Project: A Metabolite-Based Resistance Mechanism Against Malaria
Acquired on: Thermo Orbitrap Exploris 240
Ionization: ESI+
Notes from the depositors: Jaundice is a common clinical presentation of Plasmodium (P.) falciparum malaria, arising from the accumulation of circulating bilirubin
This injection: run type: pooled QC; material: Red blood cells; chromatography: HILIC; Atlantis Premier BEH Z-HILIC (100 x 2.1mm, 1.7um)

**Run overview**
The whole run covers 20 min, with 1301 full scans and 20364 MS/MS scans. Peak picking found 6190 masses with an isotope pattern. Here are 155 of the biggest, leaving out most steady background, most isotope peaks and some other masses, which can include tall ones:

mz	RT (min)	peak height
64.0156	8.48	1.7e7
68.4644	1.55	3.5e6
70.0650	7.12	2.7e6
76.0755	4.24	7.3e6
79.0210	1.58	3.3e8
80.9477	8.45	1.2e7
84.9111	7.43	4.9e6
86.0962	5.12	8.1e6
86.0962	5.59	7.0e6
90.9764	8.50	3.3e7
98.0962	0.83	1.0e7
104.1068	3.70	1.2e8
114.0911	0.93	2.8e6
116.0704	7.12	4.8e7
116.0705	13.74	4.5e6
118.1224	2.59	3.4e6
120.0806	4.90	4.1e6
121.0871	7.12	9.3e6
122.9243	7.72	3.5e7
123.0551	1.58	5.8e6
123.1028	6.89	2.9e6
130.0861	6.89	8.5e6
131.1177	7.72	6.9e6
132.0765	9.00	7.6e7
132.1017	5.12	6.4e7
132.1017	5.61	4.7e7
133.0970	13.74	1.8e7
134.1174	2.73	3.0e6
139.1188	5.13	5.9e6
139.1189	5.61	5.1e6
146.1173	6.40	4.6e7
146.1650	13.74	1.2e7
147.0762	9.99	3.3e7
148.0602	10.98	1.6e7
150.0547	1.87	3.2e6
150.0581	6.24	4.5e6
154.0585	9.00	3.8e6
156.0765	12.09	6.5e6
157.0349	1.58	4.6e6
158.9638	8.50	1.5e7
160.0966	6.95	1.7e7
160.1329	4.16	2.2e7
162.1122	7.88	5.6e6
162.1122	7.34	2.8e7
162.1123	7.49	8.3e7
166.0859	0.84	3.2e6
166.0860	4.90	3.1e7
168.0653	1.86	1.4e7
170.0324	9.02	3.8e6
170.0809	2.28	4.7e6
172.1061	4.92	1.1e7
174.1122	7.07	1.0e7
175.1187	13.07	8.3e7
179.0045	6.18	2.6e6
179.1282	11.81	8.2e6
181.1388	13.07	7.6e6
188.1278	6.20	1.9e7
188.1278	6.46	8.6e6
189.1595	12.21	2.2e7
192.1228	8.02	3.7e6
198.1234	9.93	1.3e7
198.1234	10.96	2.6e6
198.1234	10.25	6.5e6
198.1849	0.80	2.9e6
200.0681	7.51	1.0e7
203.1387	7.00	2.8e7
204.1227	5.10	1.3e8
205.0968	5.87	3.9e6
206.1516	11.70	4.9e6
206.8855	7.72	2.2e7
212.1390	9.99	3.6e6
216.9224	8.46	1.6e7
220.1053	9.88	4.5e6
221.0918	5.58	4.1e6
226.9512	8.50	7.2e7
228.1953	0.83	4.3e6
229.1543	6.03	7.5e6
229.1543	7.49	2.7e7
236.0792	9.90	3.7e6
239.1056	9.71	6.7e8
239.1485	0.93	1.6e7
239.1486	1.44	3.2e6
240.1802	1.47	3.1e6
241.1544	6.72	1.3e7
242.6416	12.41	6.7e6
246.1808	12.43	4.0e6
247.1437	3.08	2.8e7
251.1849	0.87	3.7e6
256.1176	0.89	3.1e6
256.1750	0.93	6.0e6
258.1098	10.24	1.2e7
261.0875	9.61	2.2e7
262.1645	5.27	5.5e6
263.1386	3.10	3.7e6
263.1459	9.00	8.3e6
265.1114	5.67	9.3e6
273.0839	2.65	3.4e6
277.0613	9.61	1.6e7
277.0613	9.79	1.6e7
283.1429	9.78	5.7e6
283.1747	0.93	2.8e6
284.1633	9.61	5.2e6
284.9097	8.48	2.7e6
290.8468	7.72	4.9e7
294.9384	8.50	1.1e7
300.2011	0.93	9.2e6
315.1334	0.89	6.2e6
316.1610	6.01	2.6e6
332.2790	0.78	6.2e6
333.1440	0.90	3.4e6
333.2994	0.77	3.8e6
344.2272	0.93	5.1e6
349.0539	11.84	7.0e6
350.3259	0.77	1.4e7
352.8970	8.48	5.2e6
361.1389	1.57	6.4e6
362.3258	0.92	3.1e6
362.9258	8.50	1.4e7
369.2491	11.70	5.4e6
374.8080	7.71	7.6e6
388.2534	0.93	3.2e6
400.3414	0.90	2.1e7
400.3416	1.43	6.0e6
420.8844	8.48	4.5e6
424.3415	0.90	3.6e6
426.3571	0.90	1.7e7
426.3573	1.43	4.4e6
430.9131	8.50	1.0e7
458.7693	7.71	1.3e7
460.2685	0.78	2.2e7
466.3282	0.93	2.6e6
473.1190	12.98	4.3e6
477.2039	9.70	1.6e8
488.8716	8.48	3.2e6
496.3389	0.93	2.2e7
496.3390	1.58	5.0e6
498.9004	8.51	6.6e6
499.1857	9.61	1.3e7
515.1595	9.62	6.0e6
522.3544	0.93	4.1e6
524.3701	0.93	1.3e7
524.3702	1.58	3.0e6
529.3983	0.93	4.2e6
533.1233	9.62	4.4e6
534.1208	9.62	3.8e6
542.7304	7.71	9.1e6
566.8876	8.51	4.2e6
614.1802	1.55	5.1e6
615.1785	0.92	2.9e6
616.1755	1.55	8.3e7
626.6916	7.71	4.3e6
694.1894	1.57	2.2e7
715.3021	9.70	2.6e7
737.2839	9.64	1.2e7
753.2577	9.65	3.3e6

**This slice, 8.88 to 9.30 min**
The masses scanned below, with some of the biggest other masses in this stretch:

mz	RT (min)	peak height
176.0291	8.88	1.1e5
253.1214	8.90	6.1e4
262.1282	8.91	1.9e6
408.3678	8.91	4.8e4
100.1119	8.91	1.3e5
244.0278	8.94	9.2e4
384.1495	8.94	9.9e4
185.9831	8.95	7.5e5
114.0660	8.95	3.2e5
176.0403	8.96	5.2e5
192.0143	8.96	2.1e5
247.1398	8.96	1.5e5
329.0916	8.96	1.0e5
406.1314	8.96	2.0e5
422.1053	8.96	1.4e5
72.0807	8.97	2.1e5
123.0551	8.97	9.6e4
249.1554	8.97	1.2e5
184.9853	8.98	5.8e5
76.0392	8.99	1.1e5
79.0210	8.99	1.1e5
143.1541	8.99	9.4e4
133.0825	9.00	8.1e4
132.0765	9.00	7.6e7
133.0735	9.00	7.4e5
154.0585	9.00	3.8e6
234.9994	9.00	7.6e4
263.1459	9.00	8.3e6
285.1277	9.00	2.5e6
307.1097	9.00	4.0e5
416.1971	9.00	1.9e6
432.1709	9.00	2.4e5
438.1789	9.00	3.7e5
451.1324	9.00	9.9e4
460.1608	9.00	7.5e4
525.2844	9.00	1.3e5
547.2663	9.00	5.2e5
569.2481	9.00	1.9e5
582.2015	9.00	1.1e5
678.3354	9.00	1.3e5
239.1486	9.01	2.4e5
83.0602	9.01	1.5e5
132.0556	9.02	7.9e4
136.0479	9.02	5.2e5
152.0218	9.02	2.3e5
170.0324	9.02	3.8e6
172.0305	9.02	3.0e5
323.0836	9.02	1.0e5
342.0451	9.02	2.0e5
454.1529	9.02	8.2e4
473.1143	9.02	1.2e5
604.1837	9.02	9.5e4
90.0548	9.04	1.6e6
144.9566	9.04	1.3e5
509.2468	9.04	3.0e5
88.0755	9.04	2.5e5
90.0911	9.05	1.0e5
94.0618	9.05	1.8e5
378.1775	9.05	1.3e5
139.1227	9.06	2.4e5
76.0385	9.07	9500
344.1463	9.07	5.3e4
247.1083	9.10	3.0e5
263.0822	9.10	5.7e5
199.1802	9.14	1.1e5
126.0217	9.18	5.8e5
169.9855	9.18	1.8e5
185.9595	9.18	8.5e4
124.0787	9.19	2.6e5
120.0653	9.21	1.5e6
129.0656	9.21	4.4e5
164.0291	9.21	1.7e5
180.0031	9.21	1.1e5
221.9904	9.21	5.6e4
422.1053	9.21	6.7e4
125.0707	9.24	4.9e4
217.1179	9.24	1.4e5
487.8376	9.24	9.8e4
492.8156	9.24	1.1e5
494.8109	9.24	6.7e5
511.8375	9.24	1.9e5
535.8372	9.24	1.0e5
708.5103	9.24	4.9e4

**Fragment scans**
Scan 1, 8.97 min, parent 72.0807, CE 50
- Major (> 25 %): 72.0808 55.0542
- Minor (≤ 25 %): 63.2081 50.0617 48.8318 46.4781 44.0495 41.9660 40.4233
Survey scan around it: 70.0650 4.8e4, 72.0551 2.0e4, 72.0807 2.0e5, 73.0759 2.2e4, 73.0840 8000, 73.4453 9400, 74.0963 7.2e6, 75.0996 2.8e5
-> Ion C4H10N+, likely [M+H]+ of C4H9N; structure open. Estimated probability 0.83.
Peaks: 72.0808 C4H10N+ precursor | 55.0542 C4H7+ loss of NH3 | 44.0495 C2H6N+ loss of C2H4
Ranked candidates for C4H9N [M+H]+: Pyrrolidine, C1CCNC1 0.18 | none of these 0.82

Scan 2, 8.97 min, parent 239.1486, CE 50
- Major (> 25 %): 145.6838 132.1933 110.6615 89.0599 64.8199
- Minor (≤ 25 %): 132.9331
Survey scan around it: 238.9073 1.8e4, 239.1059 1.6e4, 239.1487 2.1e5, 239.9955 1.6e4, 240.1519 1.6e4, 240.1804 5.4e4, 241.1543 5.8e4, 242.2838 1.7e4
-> The ion is C10H23O6+. A better scan would help confirm this.

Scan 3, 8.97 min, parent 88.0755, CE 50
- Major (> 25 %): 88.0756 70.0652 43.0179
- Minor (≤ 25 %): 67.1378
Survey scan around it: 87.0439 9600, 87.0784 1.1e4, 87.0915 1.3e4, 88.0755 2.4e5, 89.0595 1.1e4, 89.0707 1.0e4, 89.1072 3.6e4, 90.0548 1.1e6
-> Ion C4H10NO+, likely [M+H]+ of C4H9NO; structure open. Estimated probability 0.88.
Peaks: 88.0756 C4H10NO+ precursor | 70.0652 C4H8N+ loss of H2O | 43.0179 C2H3O+ loss of C2H7N
Ranked candidates for C4H9NO [M+H]+: Dimethylacetamide, CC(=O)N(C)C 0.24 | 3-aminobutan-2-one, CC(=O)C(C)N 0.07 | pyrrolidin-3-ol, OC1CCNC1 0.04 | 2-(1-Aziridinyl)ethanol, OCCN1CC1 0.03 | none of these 0.62

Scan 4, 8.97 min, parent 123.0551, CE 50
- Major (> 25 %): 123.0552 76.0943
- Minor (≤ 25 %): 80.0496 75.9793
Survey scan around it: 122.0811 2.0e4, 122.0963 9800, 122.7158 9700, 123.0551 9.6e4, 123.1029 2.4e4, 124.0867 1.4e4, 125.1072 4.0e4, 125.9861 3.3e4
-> Tentative composition C6H7N2O+.

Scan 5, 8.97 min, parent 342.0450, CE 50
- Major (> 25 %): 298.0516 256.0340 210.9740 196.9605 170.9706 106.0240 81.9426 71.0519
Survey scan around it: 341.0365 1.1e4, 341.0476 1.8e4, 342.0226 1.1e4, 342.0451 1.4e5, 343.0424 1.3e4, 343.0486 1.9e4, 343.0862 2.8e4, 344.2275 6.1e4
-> Reads as inorganic or metal-containing ion. A better scan would help confirm this. Estimated probability 0.78.

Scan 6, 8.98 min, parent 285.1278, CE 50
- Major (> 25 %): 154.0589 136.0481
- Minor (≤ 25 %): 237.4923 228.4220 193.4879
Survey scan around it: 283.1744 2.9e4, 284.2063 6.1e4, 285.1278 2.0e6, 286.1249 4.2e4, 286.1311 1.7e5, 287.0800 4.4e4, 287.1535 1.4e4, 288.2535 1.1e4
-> Tentative composition C8H18N6NaO4+. Estimated probability 0.65.
Peaks: 154.0589 C4H9N3NaO2+ | 136.0481 C4H7N3NaO+
Ranked candidates for C4H9N3O2 [2M+Na]+: 3-Guanidinopropionic acid, NC(N)=NCCC(=O)O 0.23 | none of these 0.77

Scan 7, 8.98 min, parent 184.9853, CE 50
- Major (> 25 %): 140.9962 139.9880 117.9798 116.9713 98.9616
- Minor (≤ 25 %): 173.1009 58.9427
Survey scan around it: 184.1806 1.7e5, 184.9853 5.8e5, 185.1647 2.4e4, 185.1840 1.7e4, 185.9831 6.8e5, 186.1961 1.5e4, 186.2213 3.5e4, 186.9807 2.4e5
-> Reads as inorganic or metal-containing ion. Estimated probability 0.80.

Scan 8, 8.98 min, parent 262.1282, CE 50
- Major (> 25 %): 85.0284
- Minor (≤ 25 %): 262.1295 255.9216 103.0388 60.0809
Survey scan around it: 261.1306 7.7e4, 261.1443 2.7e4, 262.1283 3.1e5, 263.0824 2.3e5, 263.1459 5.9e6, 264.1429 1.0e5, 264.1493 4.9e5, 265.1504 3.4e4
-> Likely the lipid CAR 4:1;O2 (C11H19NO6, [M+H]+). Estimated probability 0.83.
Peaks: 262.1295 C11H20NO6+ precursor | 103.0388 C4H7O3+ | 85.0284 C4H5O2+ | 60.0809 C3H10N+

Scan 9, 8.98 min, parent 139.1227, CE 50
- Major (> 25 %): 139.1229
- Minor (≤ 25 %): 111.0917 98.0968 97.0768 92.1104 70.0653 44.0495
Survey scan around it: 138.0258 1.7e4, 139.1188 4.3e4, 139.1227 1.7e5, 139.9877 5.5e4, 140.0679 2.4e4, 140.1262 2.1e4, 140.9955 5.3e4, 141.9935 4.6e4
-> The ion is C8H15N2+. Estimated probability 0.99.
Peaks: 139.1229 C8H15N2+ precursor | 111.0917 C6H11N2+ loss of C2H4 | 98.0968 C6H12N+ loss of C2H3N | 97.0768 C5H9N2+ loss of C3H6 | 70.0653 C4H8N+ loss of C4H7N | 44.0495 C2H6N+ loss of C6H9N

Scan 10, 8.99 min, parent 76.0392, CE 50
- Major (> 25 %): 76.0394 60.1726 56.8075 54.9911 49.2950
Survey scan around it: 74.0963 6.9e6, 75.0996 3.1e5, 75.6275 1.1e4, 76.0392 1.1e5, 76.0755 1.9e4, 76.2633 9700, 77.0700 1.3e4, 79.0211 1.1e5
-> Tentative composition C2H6NO2+. A better scan would help confirm this. Much of the strong signal is not assigned to this ion.

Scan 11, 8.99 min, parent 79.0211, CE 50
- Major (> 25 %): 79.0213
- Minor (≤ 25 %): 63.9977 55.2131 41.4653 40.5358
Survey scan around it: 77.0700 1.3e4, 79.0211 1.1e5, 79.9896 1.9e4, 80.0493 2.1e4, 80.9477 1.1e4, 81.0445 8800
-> The ion is C2H7OS+. A better scan would help confirm this.

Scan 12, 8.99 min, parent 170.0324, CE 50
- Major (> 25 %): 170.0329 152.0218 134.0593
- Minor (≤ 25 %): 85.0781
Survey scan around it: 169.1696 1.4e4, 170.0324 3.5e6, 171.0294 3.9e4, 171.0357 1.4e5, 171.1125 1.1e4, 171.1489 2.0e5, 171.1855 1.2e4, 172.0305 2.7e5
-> [M+K]+ of C4H9N3O2, probably Creatine, CN(CC(=O)O)C(=N)N. This ion alone may not settle the call. Estimated probability 0.85.
Peaks: 170.0329 C4H9KN3O2+ precursor | 152.0218 C4H7KN3O+ loss of H2O

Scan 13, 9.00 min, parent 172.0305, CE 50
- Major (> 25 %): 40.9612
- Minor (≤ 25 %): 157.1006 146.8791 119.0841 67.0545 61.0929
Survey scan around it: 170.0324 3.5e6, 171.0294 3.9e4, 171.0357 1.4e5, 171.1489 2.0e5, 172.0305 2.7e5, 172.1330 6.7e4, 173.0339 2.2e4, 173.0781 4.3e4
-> Formula: undetermined. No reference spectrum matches.

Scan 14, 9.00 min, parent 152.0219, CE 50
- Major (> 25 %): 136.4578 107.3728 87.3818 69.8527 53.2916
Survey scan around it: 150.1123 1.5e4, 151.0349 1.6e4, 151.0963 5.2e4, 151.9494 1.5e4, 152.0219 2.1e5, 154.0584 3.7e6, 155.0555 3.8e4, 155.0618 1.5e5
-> Appears at about the same time as scan 12, whose fragments include this mass, so it may be a piece formed before the scan. Going by this scan only: The ion is C4H7KN3O+. This ion alone may not settle the call. Much of the strong signal is not assigned to this ion.

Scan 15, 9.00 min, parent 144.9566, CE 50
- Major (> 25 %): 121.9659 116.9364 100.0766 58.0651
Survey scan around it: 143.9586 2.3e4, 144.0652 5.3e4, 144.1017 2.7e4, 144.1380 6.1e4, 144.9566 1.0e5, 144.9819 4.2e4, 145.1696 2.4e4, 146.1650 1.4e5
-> Reads as inorganic or metal-containing ion. A better scan would help confirm this. Estimated probability 0.78.

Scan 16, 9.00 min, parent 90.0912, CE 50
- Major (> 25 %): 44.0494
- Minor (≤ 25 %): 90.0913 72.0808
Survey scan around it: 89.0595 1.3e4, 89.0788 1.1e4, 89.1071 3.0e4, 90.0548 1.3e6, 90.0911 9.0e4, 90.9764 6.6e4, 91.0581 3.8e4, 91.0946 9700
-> Ion C4H12NO+, likely [M+H]+ of C4H11NO; structure open. Estimated probability 0.83. The spectrum may be mixed.
Peaks: 90.0913 C4H12NO+ precursor | 72.0808 C4H10N+ loss of H2O | 44.0494 C2H6N+ loss of C2H6O
Ranked candidates for C4H11NO [M+H]+: Dimethylethanolamine, CN(C)CCO 0.41 | 2-(ethylamino)ethanol, CCNCCO 0.06 | none of these 0.53

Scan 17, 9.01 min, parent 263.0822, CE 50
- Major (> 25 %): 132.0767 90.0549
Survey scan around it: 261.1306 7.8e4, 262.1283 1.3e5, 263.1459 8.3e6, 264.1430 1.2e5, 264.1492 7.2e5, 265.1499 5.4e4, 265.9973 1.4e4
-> Tentative composition C8H20KN2O3S+. This ion alone may not settle the call. The spectrum may be mixed.

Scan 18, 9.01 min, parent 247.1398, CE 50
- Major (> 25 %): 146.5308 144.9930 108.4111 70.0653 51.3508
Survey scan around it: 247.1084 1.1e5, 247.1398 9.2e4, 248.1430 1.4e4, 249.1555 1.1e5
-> Tentative composition C9H19N4O4+. A better scan would help confirm this. Much of the strong signal is not assigned to this ion. The spectrum may be mixed.

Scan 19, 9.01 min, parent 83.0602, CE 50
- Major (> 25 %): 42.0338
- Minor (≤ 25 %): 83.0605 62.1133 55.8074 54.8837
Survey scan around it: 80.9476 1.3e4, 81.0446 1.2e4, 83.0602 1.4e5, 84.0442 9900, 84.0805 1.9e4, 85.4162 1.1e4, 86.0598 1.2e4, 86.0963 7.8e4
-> The ion is C4H7N2+. A better scan would help confirm this. Estimated probability 0.96.
Peaks: 83.0605 C4H7N2+ precursor | 42.0338 C2H4N+ loss of C2H3N

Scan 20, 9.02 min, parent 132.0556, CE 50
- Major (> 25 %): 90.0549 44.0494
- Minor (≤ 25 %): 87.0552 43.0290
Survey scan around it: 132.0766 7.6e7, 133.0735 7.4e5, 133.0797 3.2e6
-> Formula: undetermined. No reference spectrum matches. The spectrum may be mixed.

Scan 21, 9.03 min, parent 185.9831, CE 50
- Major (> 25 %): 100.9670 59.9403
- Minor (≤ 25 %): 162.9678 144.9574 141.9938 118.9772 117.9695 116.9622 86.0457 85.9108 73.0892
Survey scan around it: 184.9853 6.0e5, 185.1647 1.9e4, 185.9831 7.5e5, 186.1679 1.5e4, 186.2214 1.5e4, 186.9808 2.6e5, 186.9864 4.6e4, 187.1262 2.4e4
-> Reads as inorganic or metal-containing ion. Estimated probability 0.80.

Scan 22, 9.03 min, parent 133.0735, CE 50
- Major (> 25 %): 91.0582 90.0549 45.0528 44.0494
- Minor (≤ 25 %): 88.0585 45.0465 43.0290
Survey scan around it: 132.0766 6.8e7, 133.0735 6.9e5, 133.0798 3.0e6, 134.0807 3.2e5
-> Formula: undetermined. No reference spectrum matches. The spectrum may be mixed.

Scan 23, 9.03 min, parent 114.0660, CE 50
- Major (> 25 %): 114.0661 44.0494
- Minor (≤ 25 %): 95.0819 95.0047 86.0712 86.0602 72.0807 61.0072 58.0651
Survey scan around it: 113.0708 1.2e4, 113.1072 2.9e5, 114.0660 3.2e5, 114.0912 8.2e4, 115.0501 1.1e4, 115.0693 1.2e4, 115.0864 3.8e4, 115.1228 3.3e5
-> [M+H]+ of C4H7N3O, probably Creatinine, CN1CC(=O)NC1=N. Estimated probability 0.87.
Peaks: 114.0661 C4H8N3O+ precursor | 86.0712 C3H8N3+ loss of CO | 44.0494 C2H6N+ loss of C2H2N2O
Ranked candidates for C4H7N3O [M+H]+: Creatinine, CN1CC(=O)NC1=N 0.87 | none of these 0.13

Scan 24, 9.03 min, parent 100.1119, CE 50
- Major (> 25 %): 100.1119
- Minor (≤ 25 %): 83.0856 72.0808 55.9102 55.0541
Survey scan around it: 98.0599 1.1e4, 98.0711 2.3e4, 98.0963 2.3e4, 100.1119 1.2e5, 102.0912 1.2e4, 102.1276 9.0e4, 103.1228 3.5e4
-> Ion C6H14N+, likely [M+H]+ of C6H13N; structure open. Estimated probability 0.83.
Peaks: 100.1119 C6H14N+ precursor | 83.0856 C6H11+ loss of NH3 | 72.0808 C4H10N+ loss of C2H4 | 55.0541 C4H7+ loss of C2H7N
Ranked candidates for C6H13N [M+H]+: Cyclohexylamine, NC1CCCCC1 0.42 | 2-ethyl-3-methylcyclopropan-1-amine, CCC1C(C)C1N 0.16 | 3-methylpent-3-en-2-amine, CC=C(C)C(C)N 0.09 | none of these 0.33

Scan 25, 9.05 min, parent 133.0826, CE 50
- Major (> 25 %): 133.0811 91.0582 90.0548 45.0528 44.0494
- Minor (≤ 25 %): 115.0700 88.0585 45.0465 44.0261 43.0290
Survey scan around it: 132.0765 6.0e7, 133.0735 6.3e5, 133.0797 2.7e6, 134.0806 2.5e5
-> Formula: undetermined. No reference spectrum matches.

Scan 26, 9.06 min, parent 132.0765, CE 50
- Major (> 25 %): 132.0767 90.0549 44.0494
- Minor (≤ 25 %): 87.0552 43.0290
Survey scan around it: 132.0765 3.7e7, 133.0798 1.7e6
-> Comes out with scan 12, and together they fit one molecule, C4H9N3O2, as [M+K]+ there and [M+H]+ here. Putatively Creatine (C4H9N3O2, [M+H]+): CN(CC(=O)O)C(=N)N Regioisomers cannot be ruled out by MS2.
Peaks: 132.0767 C4H10N3O2+ precursor | 90.0549 C3H8NO2+ loss of CH2N2 | 87.0552 C3H7N2O+ loss of CH3NO | 44.0494 C2H6N+ loss of C2H4N2O2

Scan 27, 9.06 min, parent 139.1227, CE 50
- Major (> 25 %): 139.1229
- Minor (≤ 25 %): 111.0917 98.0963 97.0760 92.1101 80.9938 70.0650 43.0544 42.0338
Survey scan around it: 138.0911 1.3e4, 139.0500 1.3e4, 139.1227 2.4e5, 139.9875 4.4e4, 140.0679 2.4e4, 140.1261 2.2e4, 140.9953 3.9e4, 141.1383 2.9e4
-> The ion is C8H15N2+. Estimated probability 1.00.
Peaks: 139.1229 C8H15N2+ precursor | 111.0917 C6H11N2+ loss of C2H4 | 98.0963 C6H12N+ loss of C2H3N | 97.0760 C5H9N2+ loss of C3H6 | 70.0650 C4H8N+ loss of C4H7N | 43.0544 C3H7+ loss of C5H8N2 | 42.0338 C2H4N+ loss of C6H11N

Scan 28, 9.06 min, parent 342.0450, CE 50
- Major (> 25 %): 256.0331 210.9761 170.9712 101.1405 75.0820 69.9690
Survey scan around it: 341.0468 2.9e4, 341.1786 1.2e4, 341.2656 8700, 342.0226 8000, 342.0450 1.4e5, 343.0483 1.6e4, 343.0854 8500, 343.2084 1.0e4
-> Reads as inorganic or metal-containing ion. Estimated probability 0.80.

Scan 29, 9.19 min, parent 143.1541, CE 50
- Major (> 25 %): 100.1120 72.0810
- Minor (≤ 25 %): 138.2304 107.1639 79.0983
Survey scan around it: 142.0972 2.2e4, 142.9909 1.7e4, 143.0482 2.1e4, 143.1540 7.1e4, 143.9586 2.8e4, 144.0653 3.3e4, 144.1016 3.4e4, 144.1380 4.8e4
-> The ion is C8H19N2+. Estimated probability 1.00.
Peaks: 100.1120 C6H14N+ loss of C2H5N | 72.0810 C4H10N+ loss of C4H9N

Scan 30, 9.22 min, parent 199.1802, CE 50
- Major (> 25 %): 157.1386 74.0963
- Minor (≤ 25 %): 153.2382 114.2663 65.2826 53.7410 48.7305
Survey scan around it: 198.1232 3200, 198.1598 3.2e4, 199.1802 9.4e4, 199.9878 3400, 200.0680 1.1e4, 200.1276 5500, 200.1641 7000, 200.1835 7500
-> The ion is C11H23N2O+. A better scan would help confirm this. Much of the strong signal is not assigned to this ion.

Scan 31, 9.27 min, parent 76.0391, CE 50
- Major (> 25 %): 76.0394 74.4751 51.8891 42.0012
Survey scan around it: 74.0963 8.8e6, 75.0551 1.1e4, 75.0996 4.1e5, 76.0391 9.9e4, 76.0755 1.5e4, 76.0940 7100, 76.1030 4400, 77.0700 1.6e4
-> Tentative composition C2H6NO2+. A better scan would help confirm this. Much of the strong signal is not assigned to this ion.

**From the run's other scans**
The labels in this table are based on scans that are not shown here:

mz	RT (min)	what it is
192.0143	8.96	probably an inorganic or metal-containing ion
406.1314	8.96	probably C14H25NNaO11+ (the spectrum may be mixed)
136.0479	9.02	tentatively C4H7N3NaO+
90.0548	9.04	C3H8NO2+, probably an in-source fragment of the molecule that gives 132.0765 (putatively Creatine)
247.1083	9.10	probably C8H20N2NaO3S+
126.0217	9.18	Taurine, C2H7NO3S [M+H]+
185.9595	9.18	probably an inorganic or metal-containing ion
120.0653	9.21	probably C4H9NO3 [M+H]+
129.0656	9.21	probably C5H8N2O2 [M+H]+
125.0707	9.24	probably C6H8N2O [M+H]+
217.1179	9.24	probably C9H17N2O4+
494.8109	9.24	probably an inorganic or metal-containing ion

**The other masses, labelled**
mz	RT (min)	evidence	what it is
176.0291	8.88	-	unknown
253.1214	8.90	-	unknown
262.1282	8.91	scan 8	likely CAR 4:1;O2, C11H19NO6 [M+H]+
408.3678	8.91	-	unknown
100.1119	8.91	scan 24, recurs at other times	probably C6H13N [M+H]+ (perhaps background, or a peak's tail)
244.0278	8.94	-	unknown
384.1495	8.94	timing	probably [M+H]+ of the molecule that gives 406.1314 (C14H25NO11)
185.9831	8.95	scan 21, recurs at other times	probably an inorganic or metal-containing ion (perhaps background, or a peak's tail)
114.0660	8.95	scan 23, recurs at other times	likely Creatinine, C4H7N3O [M+H]+ (perhaps background, or a peak's tail)
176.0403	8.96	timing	probably [M+2Na-H]+ of the molecule that gives 132.0765 (putatively Creatine)
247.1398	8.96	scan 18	tentatively C9H19N4O4+ (the spectrum may be mixed)
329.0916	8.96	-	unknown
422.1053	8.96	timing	probably [M+K]+ of the molecule that gives 406.1314 (C14H25NO11)
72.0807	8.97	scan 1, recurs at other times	probably C4H9N [M+H]+ (perhaps background, or a peak's tail)
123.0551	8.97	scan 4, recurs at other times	tentatively C6H7N2O+ (perhaps background, or a peak's tail)
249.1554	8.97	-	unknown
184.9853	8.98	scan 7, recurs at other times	probably an inorganic or metal-containing ion (perhaps background, or a peak's tail)
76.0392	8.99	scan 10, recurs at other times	tentatively C2H6NO2+ (the spectrum may be mixed) (perhaps background, or a peak's tail)
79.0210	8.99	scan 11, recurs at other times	probably C2H7OS+ (perhaps background, or a peak's tail)
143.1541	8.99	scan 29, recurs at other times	C8H19N2+ (perhaps background, or a peak's tail)
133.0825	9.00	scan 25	unknown
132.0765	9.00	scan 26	putatively Creatine, C4H9N3O2 [M+H]+
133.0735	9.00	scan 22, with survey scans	probably an isotope peak of 132.0765
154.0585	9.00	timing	probably [M+Na]+ of the molecule that gives 132.0765 (putatively Creatine)
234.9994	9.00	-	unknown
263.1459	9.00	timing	probably [2M+H]+ of the molecule that gives 132.0765 (putatively Creatine)
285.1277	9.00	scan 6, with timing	probably [2M+Na]+ of the molecule that gives 132.0765 (putatively Creatine)
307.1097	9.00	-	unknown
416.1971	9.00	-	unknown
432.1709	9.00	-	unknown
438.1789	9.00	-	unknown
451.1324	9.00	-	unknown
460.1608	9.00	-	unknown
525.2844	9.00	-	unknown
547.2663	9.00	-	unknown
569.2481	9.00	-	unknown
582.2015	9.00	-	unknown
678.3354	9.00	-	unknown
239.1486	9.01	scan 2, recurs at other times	probably C10H23O6+ (perhaps background, or a peak's tail)
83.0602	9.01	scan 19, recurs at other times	probably C4H7N2+ (perhaps background, or a peak's tail)
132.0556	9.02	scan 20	unknown
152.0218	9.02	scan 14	probably C4H7KN3O+ (the spectrum may be mixed)
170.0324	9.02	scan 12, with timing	probably [M+K]+ of the molecule that gives 132.0765 (putatively Creatine)
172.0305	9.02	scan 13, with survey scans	probably an isotope peak of 170.0324
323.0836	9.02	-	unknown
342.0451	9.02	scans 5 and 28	probably an inorganic or metal-containing ion
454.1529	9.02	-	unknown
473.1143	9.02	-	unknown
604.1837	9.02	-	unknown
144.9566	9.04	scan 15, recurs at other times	probably an inorganic or metal-containing ion (perhaps background, or a peak's tail)
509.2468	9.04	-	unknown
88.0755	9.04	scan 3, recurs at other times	probably C4H9NO [M+H]+ (perhaps background, or a peak's tail)
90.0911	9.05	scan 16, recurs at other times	probably C4H11NO [M+H]+ (the spectrum may be mixed) (perhaps background, or a peak's tail)
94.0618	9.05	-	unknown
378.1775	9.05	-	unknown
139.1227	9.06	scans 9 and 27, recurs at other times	C8H15N2+ (perhaps background, or a peak's tail)
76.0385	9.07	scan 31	tentatively C2H6NO2+ (the spectrum may be mixed)
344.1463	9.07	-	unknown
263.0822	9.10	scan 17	tentatively C8H20KN2O3S+ (the spectrum may be mixed)
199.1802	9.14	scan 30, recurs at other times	probably C11H23N2O+ (the spectrum may be mixed) (perhaps background, or a peak's tail)
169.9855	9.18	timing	probably [M+2Na-H]+ of the molecule that gives 126.0217 (Taurine)
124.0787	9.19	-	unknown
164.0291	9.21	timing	probably [M+2Na-H]+ of the molecule that gives 120.0653 (C4H9NO3)
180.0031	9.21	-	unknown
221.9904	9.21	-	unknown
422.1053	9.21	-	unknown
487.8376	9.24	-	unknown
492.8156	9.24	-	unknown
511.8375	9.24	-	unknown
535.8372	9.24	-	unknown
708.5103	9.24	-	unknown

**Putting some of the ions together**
- At 8.96 min, 3 masses probably come from one molecule, C14H25NO11: 406.1314 [M+Na]+, 384.1495 [M+H]+ and 422.1053 [M+K]+.
- At 9.00 min, 7 masses probably come from one molecule, putatively Creatine (C4H9N3O2): 132.0765 [M+H]+, 154.0585 [M+Na]+, 170.0324 [M+K]+, 176.0403 [M+2Na-H]+, 263.1459 [2M+H]+, 285.1277 [2M+Na]+ and 90.0548 fragment.
- At 9.18 min, 2 masses probably come from one molecule, Taurine (C2H7NO3S): 126.0217 [M+H]+ and 169.9855 [M+2Na-H]+.
- At 9.21 min, 2 masses probably come from one molecule, C4H9NO3: 120.0653 [M+H]+ and 164.0291 [M+2Na-H]+.